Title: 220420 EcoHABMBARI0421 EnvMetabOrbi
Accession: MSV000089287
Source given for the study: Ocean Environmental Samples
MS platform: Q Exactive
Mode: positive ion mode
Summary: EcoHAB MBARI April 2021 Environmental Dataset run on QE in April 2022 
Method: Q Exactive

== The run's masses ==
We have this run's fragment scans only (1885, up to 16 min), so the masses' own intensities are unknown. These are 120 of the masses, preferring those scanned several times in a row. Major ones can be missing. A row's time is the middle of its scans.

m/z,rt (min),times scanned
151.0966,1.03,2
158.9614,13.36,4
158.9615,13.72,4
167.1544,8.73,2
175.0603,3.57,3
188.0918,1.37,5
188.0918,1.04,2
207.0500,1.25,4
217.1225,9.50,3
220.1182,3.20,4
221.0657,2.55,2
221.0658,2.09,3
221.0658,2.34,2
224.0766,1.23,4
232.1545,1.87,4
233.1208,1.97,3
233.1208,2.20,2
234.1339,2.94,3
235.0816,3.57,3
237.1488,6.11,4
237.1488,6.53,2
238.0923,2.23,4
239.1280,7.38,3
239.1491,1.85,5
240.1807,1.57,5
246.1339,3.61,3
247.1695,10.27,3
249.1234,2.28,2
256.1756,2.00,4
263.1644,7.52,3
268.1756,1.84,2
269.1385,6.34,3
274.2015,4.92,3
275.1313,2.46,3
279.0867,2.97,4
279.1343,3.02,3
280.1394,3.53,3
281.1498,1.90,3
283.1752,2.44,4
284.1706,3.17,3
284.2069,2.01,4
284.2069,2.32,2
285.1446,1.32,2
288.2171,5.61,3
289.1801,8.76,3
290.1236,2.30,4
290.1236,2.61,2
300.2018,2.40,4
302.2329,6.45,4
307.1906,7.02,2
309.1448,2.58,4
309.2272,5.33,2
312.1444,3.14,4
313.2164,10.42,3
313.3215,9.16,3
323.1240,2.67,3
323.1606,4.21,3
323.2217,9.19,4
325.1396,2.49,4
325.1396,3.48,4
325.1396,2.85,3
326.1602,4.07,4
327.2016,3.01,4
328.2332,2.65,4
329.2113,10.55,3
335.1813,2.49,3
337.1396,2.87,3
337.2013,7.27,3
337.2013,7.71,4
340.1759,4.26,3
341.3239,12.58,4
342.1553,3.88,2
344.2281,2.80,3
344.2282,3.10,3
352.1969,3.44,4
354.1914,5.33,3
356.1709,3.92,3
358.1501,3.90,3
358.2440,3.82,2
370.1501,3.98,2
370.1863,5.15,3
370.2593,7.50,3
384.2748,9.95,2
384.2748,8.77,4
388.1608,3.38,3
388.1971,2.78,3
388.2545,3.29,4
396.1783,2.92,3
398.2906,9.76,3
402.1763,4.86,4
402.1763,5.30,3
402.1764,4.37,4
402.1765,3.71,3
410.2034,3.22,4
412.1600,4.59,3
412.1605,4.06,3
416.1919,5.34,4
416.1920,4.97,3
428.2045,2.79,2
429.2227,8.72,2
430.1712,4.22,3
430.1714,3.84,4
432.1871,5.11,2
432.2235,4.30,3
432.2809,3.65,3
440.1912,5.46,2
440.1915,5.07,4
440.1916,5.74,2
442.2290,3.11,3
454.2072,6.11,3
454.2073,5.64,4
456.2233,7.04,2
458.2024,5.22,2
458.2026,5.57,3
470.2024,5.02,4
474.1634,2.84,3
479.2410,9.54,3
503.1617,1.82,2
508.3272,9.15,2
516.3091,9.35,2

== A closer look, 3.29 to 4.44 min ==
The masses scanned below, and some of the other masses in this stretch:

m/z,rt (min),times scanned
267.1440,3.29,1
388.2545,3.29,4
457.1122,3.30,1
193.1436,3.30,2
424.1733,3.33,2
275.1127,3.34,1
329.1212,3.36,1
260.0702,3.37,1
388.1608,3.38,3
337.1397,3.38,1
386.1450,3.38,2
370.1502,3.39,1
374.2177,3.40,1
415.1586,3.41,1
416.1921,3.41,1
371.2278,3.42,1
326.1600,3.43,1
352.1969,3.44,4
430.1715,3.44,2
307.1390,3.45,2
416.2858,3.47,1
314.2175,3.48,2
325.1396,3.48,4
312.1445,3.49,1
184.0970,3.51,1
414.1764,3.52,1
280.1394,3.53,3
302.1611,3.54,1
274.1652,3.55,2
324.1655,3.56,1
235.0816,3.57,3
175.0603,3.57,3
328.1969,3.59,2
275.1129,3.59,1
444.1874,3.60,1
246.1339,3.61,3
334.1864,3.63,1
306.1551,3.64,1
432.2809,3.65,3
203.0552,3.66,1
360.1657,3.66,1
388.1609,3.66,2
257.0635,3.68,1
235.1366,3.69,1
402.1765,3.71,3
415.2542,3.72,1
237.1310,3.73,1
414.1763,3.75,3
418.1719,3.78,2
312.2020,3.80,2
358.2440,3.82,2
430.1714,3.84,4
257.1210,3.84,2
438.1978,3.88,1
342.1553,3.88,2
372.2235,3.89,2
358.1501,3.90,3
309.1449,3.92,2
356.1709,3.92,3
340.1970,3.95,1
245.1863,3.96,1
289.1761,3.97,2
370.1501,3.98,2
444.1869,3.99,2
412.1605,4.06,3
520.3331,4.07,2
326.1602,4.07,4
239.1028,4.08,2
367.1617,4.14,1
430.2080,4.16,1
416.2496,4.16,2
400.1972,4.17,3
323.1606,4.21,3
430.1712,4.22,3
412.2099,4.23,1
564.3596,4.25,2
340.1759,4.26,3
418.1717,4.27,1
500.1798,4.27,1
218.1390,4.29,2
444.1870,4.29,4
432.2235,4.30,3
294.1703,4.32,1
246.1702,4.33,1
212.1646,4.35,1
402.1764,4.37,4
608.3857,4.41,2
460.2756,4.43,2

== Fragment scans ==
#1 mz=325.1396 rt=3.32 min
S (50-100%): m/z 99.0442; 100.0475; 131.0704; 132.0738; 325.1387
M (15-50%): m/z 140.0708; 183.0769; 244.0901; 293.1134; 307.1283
Ion formula C15H21N2O6+; adduct and structure open. (p = 0.99).
Peak assignments: 99.0442 C5H7O2+; 131.0704 C6H11O3+; 140.0708 C7H10NO2+; 183.0769 C8H11N2O3+; 293.1134 C14H17N2O5+ (CH4O lost); 307.1283 C15H19N2O5+ (H2O lost); 325.1387 C15H21N2O6+ precursor

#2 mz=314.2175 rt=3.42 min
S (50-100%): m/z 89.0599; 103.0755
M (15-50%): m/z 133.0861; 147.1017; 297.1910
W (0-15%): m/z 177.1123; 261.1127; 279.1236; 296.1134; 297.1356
C13H32NO7+; most likely C13H28O7 as [M+NH4]+. No structure assigned. (p = 1.00).
Possible structures for C13H28O7 [M+NH4]+ (probability): hexaethylene glycol monomethyl ether, COCCOCCOCCOCCOCCOCCO 46%; other 54%
Peak assignments: 89.0599 C4H9O2+; 103.0755 C5H11O2+; 133.0861 C6H13O3+; 147.1017 C7H15O3+; 297.1910 C13H29O7+ (NH3 lost)

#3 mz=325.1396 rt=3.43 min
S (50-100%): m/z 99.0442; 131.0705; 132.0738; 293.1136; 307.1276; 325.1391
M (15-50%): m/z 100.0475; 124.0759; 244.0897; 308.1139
Ion formula C15H21N2O6+; adduct and structure open. (p = 0.99).
Peak assignments: 99.0442 C5H7O2+; 124.0759 C7H10NO+; 131.0705 C6H11O3+; 293.1136 C14H17N2O5+ (CH4O lost); 308.1139 C15H18NO6+ (NH3 lost); 325.1391 C15H21N2O6+ precursor

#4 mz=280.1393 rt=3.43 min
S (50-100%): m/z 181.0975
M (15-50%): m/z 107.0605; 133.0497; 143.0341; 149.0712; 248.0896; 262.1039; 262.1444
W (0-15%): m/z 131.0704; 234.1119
Small ions: 133.0497 C5H9O4+, 131.0704 C6H11O3+, 107.0605 C6H7N2+.

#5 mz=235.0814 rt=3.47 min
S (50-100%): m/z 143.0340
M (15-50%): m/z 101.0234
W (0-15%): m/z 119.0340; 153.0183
C9H15O7+; most likely C9H14O7 as [M+H]+. No structure assigned. (p = 0.99). Class: Carboxylic acids and derivatives.
Peak assignments: 101.0234 C4H5O3+; 119.0340 C4H7O4+; 143.0340 C6H7O4+ (C3H8O3 lost)

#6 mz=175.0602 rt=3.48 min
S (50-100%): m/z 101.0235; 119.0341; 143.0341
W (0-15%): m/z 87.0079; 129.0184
Ion formula C7H11O5+; adduct and structure open. (p = 1.00). Class: Keto acids and derivatives.
Peak assignments: 87.0079 C3H3O3+ (C4H8O2 lost); 101.0235 C4H5O3+ (C3H6O2 lost); 119.0341 C4H7O4+ (C3H4O lost); 129.0184 C5H5O4+ (C2H6O lost); 143.0341 C6H7O4+ (CH4O lost)

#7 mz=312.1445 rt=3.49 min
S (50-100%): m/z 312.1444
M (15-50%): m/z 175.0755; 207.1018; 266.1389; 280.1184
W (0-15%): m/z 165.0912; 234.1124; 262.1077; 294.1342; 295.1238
C15H22NO6+; most likely C15H21NO6 as [M+H]+. No structure assigned. (p = 0.88).
Possible structures for C15H21NO6 [M+H]+ (probability): Domoic acid, CC(=CC=CC(C)C(=O)O)C1CNC(C(=O)O)C1CC(=O)O 21%; other 79%
Peak assignments: 165.0912 C10H13O2+; 175.0755 C11H11O2+; 207.1018 C12H15O3+; 234.1124 C13H16NO3+ (C2H6O3 lost); 262.1077 C14H16NO4+; 266.1389 C14H20NO4+ (CH2O2 lost); 280.1184 C14H18NO5+ (CH4O lost); 294.1342 C15H20NO5+ (H2O lost); 312.1444 C15H22NO6+ precursor

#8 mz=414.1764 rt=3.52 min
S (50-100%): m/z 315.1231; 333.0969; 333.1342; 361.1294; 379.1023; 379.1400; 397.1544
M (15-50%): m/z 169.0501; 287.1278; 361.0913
C19H28NO9+; most likely C19H24O9 as [M+NH4]+. No structure assigned. (p = 0.97).
Peak assignments: 169.0501 C8H9O4+; 287.1278 C17H19O4+; 315.1231 C18H19O5+; 333.0969 C17H17O7+; 333.1342 C18H21O6+; 361.1294 C19H21O7+ (2 H2O + NH3 lost); 379.1400 C19H23O8+ (H2O + NH3 lost)

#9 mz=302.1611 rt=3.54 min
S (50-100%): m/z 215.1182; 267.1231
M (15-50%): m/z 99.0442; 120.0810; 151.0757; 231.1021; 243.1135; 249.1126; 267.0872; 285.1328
Losses from the precursor: H2O + NH3 to 267.1231. Small ions: 151.0757 C9H11O2+, 120.0810 C8H10N+, 99.0442 C5H7O2+. Often a marker: 120.0810 (phenylalanine immonium); isomers are possible.

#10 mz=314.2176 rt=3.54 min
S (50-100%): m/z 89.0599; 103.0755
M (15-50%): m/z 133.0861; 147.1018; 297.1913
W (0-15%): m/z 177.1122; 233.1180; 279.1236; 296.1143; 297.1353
C13H32NO7+; most likely C13H28O7 as [M+NH4]+. No structure assigned. (p = 1.00).
Possible structures for C13H28O7 [M+NH4]+ (probability): hexaethylene glycol monomethyl ether, COCCOCCOCCOCCOCCOCCO 46%; other 54%
Peak assignments: 89.0599 C4H9O2+; 103.0755 C5H11O2+; 133.0861 C6H13O3+; 147.1018 C7H15O3+; 297.1913 C13H29O7+ (NH3 lost)

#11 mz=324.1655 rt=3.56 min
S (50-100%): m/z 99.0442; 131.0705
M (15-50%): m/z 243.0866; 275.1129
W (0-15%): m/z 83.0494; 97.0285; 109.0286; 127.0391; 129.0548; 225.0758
C13H26NO8+; most likely C13H22O8 as [M+NH4]+. No structure assigned. (p = 0.99).
Peak assignments: 83.0494 C5H7O+; 97.0285 C5H5O2+; 99.0442 C5H7O2+; 109.0286 C6H5O2+; 127.0391 C6H7O3+; 129.0548 C6H9O3+; 131.0705 C6H11O3+; 225.0758 C11H13O5+; 243.0866 C11H15O6+; 275.1129 C12H19O7+

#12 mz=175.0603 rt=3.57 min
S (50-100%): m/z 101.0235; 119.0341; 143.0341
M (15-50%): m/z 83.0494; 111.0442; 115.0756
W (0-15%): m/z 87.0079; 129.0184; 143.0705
Ion formula C7H11O5+; adduct and structure open. (p = 1.00). Class: Keto acids and derivatives.
Peak assignments: 83.0494 C5H7O+ (C2H4O4 lost); 87.0079 C3H3O3+ (C4H8O2 lost); 101.0235 C4H5O3+ (C3H6O2 lost); 111.0442 C6H7O2+ (CH2O2 + H2O lost); 119.0341 C4H7O4+ (C3H4O lost); 129.0184 C5H5O4+ (C2H6O lost); 143.0341 C6H7O4+ (CH4O lost)

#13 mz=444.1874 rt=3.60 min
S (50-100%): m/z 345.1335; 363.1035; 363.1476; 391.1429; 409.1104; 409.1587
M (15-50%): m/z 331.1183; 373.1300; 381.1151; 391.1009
Ion formula C20H30NO10+; adduct and structure open. A better scan would help confirm this.

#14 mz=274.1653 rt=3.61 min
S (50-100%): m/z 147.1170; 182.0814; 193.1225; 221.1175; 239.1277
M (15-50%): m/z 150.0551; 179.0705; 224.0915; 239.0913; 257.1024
Ion formula probably C13H24NO5+. (p = 0.89).
Peak assignments: 147.1170 C11H15+; 150.0551 C8H8NO2+; 179.0705 C10H11O3+; 193.1225 C12H17O2+; 221.1175 C13H17O3+ (2 H2O + NH3 lost); 239.1277 C13H19O4+ (H2O + NH3 lost)

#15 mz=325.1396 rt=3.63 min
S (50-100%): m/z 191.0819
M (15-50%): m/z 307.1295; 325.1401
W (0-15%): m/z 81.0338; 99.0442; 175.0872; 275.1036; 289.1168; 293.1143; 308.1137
Likely Quinoxalinedione + 2Methyl +, Cc1cc2[nH]c(=O)c(=O)n(CC(O)C(O)C(O)CO)c2cc1C or a close isomer (C15H20N2O6, [M+H]+). (p = 0.74).
Possible structures for C15H20N2O6 [M+H]+ (probability): Quinoxalinedione + 2Methyl +, Cc1cc2[nH]c(=O)c(=O)n(CC(O)C(O)C(O)CO)c2cc1C 26%; other 74%
Peak assignments: 81.0338 C5H5O+; 99.0442 C5H7O2+; 175.0872 C10H11N2O+; 191.0819 C10H11N2O2+; 275.1036 C14H15N2O4+; 293.1143 C14H17N2O5+ (CH4O lost); 307.1295 C15H19N2O5+ (H2O lost); 325.1401 C15H21N2O6+ precursor

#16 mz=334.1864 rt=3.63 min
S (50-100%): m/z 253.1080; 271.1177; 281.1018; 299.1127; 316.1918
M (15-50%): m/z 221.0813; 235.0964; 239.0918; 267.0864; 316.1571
No annotation.

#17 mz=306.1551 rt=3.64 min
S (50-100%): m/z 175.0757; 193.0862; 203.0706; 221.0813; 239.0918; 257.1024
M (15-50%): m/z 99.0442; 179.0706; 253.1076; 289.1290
C13H24NO7+; most likely C13H20O7 as [M+NH4]+. No structure assigned. (p = 0.99).
Peak assignments: 99.0442 C5H7O2+; 175.0757 C11H11O2+; 179.0706 C10H11O3+; 193.0862 C11H13O3+; 203.0706 C12H11O3+; 221.0813 C12H13O4+; 239.0918 C12H15O5+; 253.1076 C13H17O5+ (2 H2O + NH3 lost); 257.1024 C12H17O6+; 289.1290 C13H21O7+ (NH3 lost)

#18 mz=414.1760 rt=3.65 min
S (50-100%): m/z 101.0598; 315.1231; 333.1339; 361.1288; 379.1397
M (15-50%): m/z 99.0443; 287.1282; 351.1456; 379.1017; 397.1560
C19H28NO9+; most likely C19H24O9 as [M+NH4]+. No structure assigned. (p = 0.98).
Peak assignments: 99.0443 C5H7O2+; 101.0598 C5H9O2+; 287.1282 C17H19O4+; 315.1231 C18H19O5+; 333.1339 C18H21O6+; 361.1288 C19H21O7+ (2 H2O + NH3 lost); 379.1397 C19H23O8+ (H2O + NH3 lost)

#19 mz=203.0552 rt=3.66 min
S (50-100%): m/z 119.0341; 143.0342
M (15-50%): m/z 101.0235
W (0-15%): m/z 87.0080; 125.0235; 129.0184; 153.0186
Ion formula C8H11O6+; adduct and structure open. (p = 1.00).
Peak assignments: 101.0235 C4H5O3+; 119.0341 C4H7O4+ (C4H4O2 lost); 125.0235 C6H5O3+ (C2H6O3 lost); 129.0184 C5H5O4+ (C3H6O2 lost); 143.0342 C6H7O4+ (C2H4O2 lost); 153.0186 C7H5O4+

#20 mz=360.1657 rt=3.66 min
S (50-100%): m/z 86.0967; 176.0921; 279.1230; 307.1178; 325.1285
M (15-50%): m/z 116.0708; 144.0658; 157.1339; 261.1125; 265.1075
Ion formula C16H26NO8+; adduct and structure open. (p = 0.97).
Peak assignments: 176.0921 C7H14NO4+; 261.1125 C15H17O4+; 265.1075 C14H17O5+; 279.1230 C15H19O5+; 307.1178 C16H19O6+ (2 H2O + NH3 lost); 325.1285 C16H21O7+ (H2O + NH3 lost)

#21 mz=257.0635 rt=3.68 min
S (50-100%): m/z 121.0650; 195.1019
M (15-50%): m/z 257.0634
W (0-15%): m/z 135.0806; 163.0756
Ion formula C9H14NaO7+; adduct and structure open. This ion alone may not settle the call. Some main peaks are unassigned, so the spectrum may be mixed.

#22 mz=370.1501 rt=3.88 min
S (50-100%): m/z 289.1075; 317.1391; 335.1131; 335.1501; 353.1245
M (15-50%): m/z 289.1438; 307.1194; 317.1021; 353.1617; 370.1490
C17H24NO8+; most likely C17H20O8 as [M+NH4]+. No structure assigned. (p = 0.87).
Peak assignments: 289.1075 C16H17O5+; 317.1021 C17H17O6+ (2 H2O + NH3 lost); 335.1131 C17H19O7+ (H2O + NH3 lost); 353.1245 C17H21O8+ (NH3 lost); 370.1490 C17H24NO8+ precursor

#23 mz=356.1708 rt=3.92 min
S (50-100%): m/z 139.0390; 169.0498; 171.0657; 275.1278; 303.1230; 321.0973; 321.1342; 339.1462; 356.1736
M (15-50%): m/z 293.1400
Losses from the precursor: H2O + NH3 to 321.1342. Small ions: 171.0657 C8H11O4+, 169.0498 C8H9O4+, 139.0390 C7H7O3+.

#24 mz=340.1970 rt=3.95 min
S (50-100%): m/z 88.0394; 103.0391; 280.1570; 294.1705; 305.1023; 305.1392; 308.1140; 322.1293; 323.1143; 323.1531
Ion formula C14H30NO8+; adduct and structure open. A better scan would help confirm this.

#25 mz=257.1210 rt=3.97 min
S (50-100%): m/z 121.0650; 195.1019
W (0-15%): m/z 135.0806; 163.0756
Ranked ion formulas (unconfirmed): C13H21O3S+ 0.65. If C13H21O3S+: assigned product ions: 195.1019 C11H15O3+, 163.0756 C10H11O2+, 135.0806 C9H11O+, 121.0650 C8H9O+.

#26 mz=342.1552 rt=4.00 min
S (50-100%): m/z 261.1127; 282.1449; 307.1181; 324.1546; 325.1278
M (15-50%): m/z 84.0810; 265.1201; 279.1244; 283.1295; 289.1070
Ion formula C16H24NO7+; adduct and structure open.

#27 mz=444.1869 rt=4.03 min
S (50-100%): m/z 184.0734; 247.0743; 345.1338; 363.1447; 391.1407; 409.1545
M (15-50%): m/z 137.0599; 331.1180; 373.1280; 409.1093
Small ions: 137.0599 C8H9O2+.

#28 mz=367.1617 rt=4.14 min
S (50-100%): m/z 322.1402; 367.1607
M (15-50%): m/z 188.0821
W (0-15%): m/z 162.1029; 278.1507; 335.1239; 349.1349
Ion formula probably C16H23N4O6+. (p = 0.76).
Peak assignments: 162.1029 C9H12N3+; 188.0821 C10H10N3O+; 278.1507 C14H20N3O3+ (C2H3NO3 lost); 322.1402 C15H20N3O5+ (CH3NO lost); 367.1607 C16H23N4O6+ precursor

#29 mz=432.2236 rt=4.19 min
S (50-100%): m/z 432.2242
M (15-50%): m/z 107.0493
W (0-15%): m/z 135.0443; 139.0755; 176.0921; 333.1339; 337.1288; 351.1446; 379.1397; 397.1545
Probably not a sample metabolite as such: calcium adduct ion, CaC14H38N3O9+. (p = 0.56)

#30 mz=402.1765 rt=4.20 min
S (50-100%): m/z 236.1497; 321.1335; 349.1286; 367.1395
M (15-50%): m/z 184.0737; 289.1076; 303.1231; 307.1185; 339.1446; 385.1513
Ranked ion formulas (unconfirmed): C18H28NO9+ 0.90. Top candidate: [M+NH4]+ of C18H24O9. If C18H28NO9+: assigned ions: 367.1395 C18H23O8+, 349.1286 C18H21O7+, 339.1446 C17H23O7+, 321.1335 C17H21O6+, 307.1185 C16H19O6+, 303.1231 C17H19O5+, 289.1076 C16H17O5+, 236.1497 C10H22NO5+. Losses from the precursor: NH3 to 385.1513, H2O + NH3 to 367.1395.

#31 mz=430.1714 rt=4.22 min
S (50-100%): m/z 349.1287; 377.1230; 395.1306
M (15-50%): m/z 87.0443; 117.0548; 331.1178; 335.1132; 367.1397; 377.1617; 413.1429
Ion formula C19H28NO10+; adduct and structure open. (p = 1.00).
Peak assignments: 87.0443 C4H7O2+; 117.0548 C5H9O3+; 331.1178 C18H19O6+; 335.1132 C17H19O7+; 349.1287 C18H21O7+; 367.1397 C18H23O8+ (CH5NO2 lost); 377.1230 C19H21O8+ (2 H2O + NH3 lost)

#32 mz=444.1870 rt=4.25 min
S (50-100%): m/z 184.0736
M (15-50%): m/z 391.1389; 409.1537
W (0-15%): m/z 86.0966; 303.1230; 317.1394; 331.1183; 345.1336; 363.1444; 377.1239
Ranked ion formulas (unconfirmed): C20H30NO10+ 0.82. If C20H30NO10+: assigned product ions: 391.1389 C20H23O8+, 377.1239 C19H21O8+, 363.1444 C19H23O7+, 345.1336 C19H21O6+, 331.1183 C18H19O6+, 317.1394 C18H21O5+, 303.1230 C17H19O5+.

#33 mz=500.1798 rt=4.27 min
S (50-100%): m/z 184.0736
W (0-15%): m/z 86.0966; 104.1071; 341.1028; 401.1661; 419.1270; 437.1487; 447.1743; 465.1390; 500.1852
Small ions: 104.1071 C5H14NO+, 86.0966 C5H12N+.

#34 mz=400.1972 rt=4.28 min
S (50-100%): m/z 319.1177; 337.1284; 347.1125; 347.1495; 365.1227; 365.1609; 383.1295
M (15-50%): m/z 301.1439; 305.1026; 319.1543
C19H30NO8+; most likely C19H26O8 as [M+NH4]+. No structure assigned. (p = 0.95).
Peak assignments: 301.1439 C18H21O4+; 305.1026 C16H17O6+; 319.1177 C17H19O6+; 319.1543 C18H23O5+; 337.1284 C17H21O7+; 347.1495 C19H23O6+ (2 H2O + NH3 lost); 365.1609 C19H25O7+ (H2O + NH3 lost)

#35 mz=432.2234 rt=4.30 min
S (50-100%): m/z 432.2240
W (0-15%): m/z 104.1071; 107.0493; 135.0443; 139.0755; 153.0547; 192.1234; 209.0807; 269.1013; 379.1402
Probably not a sample metabolite as such: calcium adduct ion, CaC14H38N3O9+. (p = 0.56)

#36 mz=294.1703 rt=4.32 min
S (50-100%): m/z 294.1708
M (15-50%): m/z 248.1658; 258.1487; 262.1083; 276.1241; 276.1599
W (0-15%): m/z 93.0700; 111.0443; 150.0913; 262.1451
Ion formula C16H24NO4+; adduct and structure open. (p = 0.97).
Peak assignments: 93.0700 C7H9+; 111.0443 C6H7O2+; 150.0913 C9H12NO+; 258.1487 C16H20NO2+ (2 H2O lost); 276.1599 C16H22NO3+ (H2O lost); 294.1708 C16H24NO4+ precursor

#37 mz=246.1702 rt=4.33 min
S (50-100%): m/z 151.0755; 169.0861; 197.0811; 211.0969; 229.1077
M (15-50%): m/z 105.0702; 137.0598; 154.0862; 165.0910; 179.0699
C12H24NO4+; most likely C12H20O4 as [M+NH4]+. No structure assigned. (p = 0.80).
Peak assignments: 105.0702 C8H9+; 151.0755 C9H11O2+; 165.0910 C10H13O2+; 169.0861 C9H13O3+

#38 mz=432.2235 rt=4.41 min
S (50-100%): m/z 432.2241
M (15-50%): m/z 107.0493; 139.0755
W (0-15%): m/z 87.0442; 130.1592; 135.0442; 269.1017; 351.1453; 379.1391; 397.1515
Probably not a sample metabolite as such: calcium adduct ion, CaC14H38N3O9+. (p = 0.56)

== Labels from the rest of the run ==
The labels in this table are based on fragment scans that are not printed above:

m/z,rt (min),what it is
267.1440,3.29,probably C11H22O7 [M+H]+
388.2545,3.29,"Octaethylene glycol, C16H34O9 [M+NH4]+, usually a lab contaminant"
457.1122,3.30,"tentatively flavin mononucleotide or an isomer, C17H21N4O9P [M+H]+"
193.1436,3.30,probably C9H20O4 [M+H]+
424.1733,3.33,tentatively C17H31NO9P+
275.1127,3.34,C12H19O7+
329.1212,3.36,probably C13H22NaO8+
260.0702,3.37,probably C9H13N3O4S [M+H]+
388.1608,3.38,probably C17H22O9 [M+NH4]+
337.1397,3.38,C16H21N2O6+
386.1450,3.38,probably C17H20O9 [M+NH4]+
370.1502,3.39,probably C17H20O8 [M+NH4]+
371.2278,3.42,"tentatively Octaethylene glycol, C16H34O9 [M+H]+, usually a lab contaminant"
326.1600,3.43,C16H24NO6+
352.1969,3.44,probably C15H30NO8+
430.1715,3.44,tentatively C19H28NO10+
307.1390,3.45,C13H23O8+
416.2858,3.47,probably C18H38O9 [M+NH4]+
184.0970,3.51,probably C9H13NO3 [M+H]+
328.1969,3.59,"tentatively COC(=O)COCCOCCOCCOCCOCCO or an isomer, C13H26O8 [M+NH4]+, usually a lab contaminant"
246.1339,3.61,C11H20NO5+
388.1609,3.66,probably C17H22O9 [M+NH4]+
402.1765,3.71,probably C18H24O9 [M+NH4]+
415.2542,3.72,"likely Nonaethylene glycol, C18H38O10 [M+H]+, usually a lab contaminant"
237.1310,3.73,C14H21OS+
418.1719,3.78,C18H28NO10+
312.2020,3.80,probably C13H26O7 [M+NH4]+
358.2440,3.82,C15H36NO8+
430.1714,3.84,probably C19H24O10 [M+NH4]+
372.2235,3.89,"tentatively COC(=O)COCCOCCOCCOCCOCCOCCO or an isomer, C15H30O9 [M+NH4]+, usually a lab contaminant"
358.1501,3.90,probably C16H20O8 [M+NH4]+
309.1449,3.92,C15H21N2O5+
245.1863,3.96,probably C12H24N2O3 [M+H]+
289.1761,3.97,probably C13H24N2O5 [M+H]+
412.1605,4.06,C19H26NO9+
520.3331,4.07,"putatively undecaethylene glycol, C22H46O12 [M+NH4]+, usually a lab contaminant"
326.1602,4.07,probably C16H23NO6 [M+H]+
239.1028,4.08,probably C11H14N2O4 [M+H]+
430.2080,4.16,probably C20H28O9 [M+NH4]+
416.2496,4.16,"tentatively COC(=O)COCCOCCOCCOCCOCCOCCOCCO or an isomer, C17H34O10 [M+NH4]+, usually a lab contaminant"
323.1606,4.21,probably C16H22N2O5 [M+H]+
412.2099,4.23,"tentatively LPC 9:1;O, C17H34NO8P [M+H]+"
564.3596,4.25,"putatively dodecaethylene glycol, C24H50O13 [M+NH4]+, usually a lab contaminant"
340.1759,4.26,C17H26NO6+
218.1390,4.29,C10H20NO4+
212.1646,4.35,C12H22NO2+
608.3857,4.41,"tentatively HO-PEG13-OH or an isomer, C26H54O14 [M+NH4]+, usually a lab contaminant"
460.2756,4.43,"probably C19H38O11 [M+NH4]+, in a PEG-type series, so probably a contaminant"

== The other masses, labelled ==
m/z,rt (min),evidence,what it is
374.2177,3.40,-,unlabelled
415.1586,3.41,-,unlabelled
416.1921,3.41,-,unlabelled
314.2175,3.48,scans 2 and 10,probably C13H28O7 [M+NH4]+
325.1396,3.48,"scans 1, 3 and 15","likely Quinoxalinedione + 2Methyl + or an isomer, C15H20N2O6 [M+H]+"
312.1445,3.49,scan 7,probably C15H21NO6 [M+H]+
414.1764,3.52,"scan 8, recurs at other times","probably C19H24O9 [M+NH4]+ (perhaps background, or a peak's tail)"
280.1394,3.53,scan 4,unlabelled
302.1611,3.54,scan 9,unlabelled
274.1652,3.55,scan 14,tentatively C13H24NO5+
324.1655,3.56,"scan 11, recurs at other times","probably C13H22O8 [M+NH4]+ (perhaps background, or a peak's tail)"
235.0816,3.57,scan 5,probably C9H14O7 [M+H]+
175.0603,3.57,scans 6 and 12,C7H11O5+
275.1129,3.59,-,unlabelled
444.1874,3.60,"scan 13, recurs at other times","probably C20H30NO10+ (perhaps background, or a peak's tail)"
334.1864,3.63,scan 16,unlabelled
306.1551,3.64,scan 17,probably C13H20O7 [M+NH4]+
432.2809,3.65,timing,"probably [M+NH4]+ of the molecule that gives 415.2542 (likely Nonaethylene glycol), usually a lab contaminant"
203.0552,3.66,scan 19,C8H11O6+
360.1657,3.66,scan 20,C16H26NO8+
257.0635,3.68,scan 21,probably C9H14NaO7+ (the spectrum may be mixed)
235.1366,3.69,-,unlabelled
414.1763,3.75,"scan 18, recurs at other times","probably C19H24O9 [M+NH4]+ (perhaps background, or a peak's tail)"
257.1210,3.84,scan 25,unlabelled
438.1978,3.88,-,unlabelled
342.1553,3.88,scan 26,probably C16H24NO7+
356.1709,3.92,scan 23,unlabelled
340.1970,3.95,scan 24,probably C14H30NO8+
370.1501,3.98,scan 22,probably C17H20O8 [M+NH4]+
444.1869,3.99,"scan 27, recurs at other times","unlabelled (perhaps background, or a peak's tail)"
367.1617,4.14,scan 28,tentatively C16H23N4O6+
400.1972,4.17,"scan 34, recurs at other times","probably C19H26O8 [M+NH4]+ (perhaps background, or a peak's tail)"
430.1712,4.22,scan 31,C19H28NO10+
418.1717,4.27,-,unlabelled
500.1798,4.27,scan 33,unlabelled
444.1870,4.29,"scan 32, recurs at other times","unlabelled (perhaps background, or a peak's tail)"
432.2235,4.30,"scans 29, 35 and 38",probably a calcium adduct ion
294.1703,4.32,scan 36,C16H24NO4+
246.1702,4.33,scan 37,probably C12H20O4 [M+NH4]+
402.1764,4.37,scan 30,unlabelled

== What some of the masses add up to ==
- At 3.72 min, 2 masses probably come from one molecule, likely Nonaethylene glycol (C18H38O10), usually a lab contaminant: 415.2542 [M+H]+ and 432.2809 [M+NH4]+.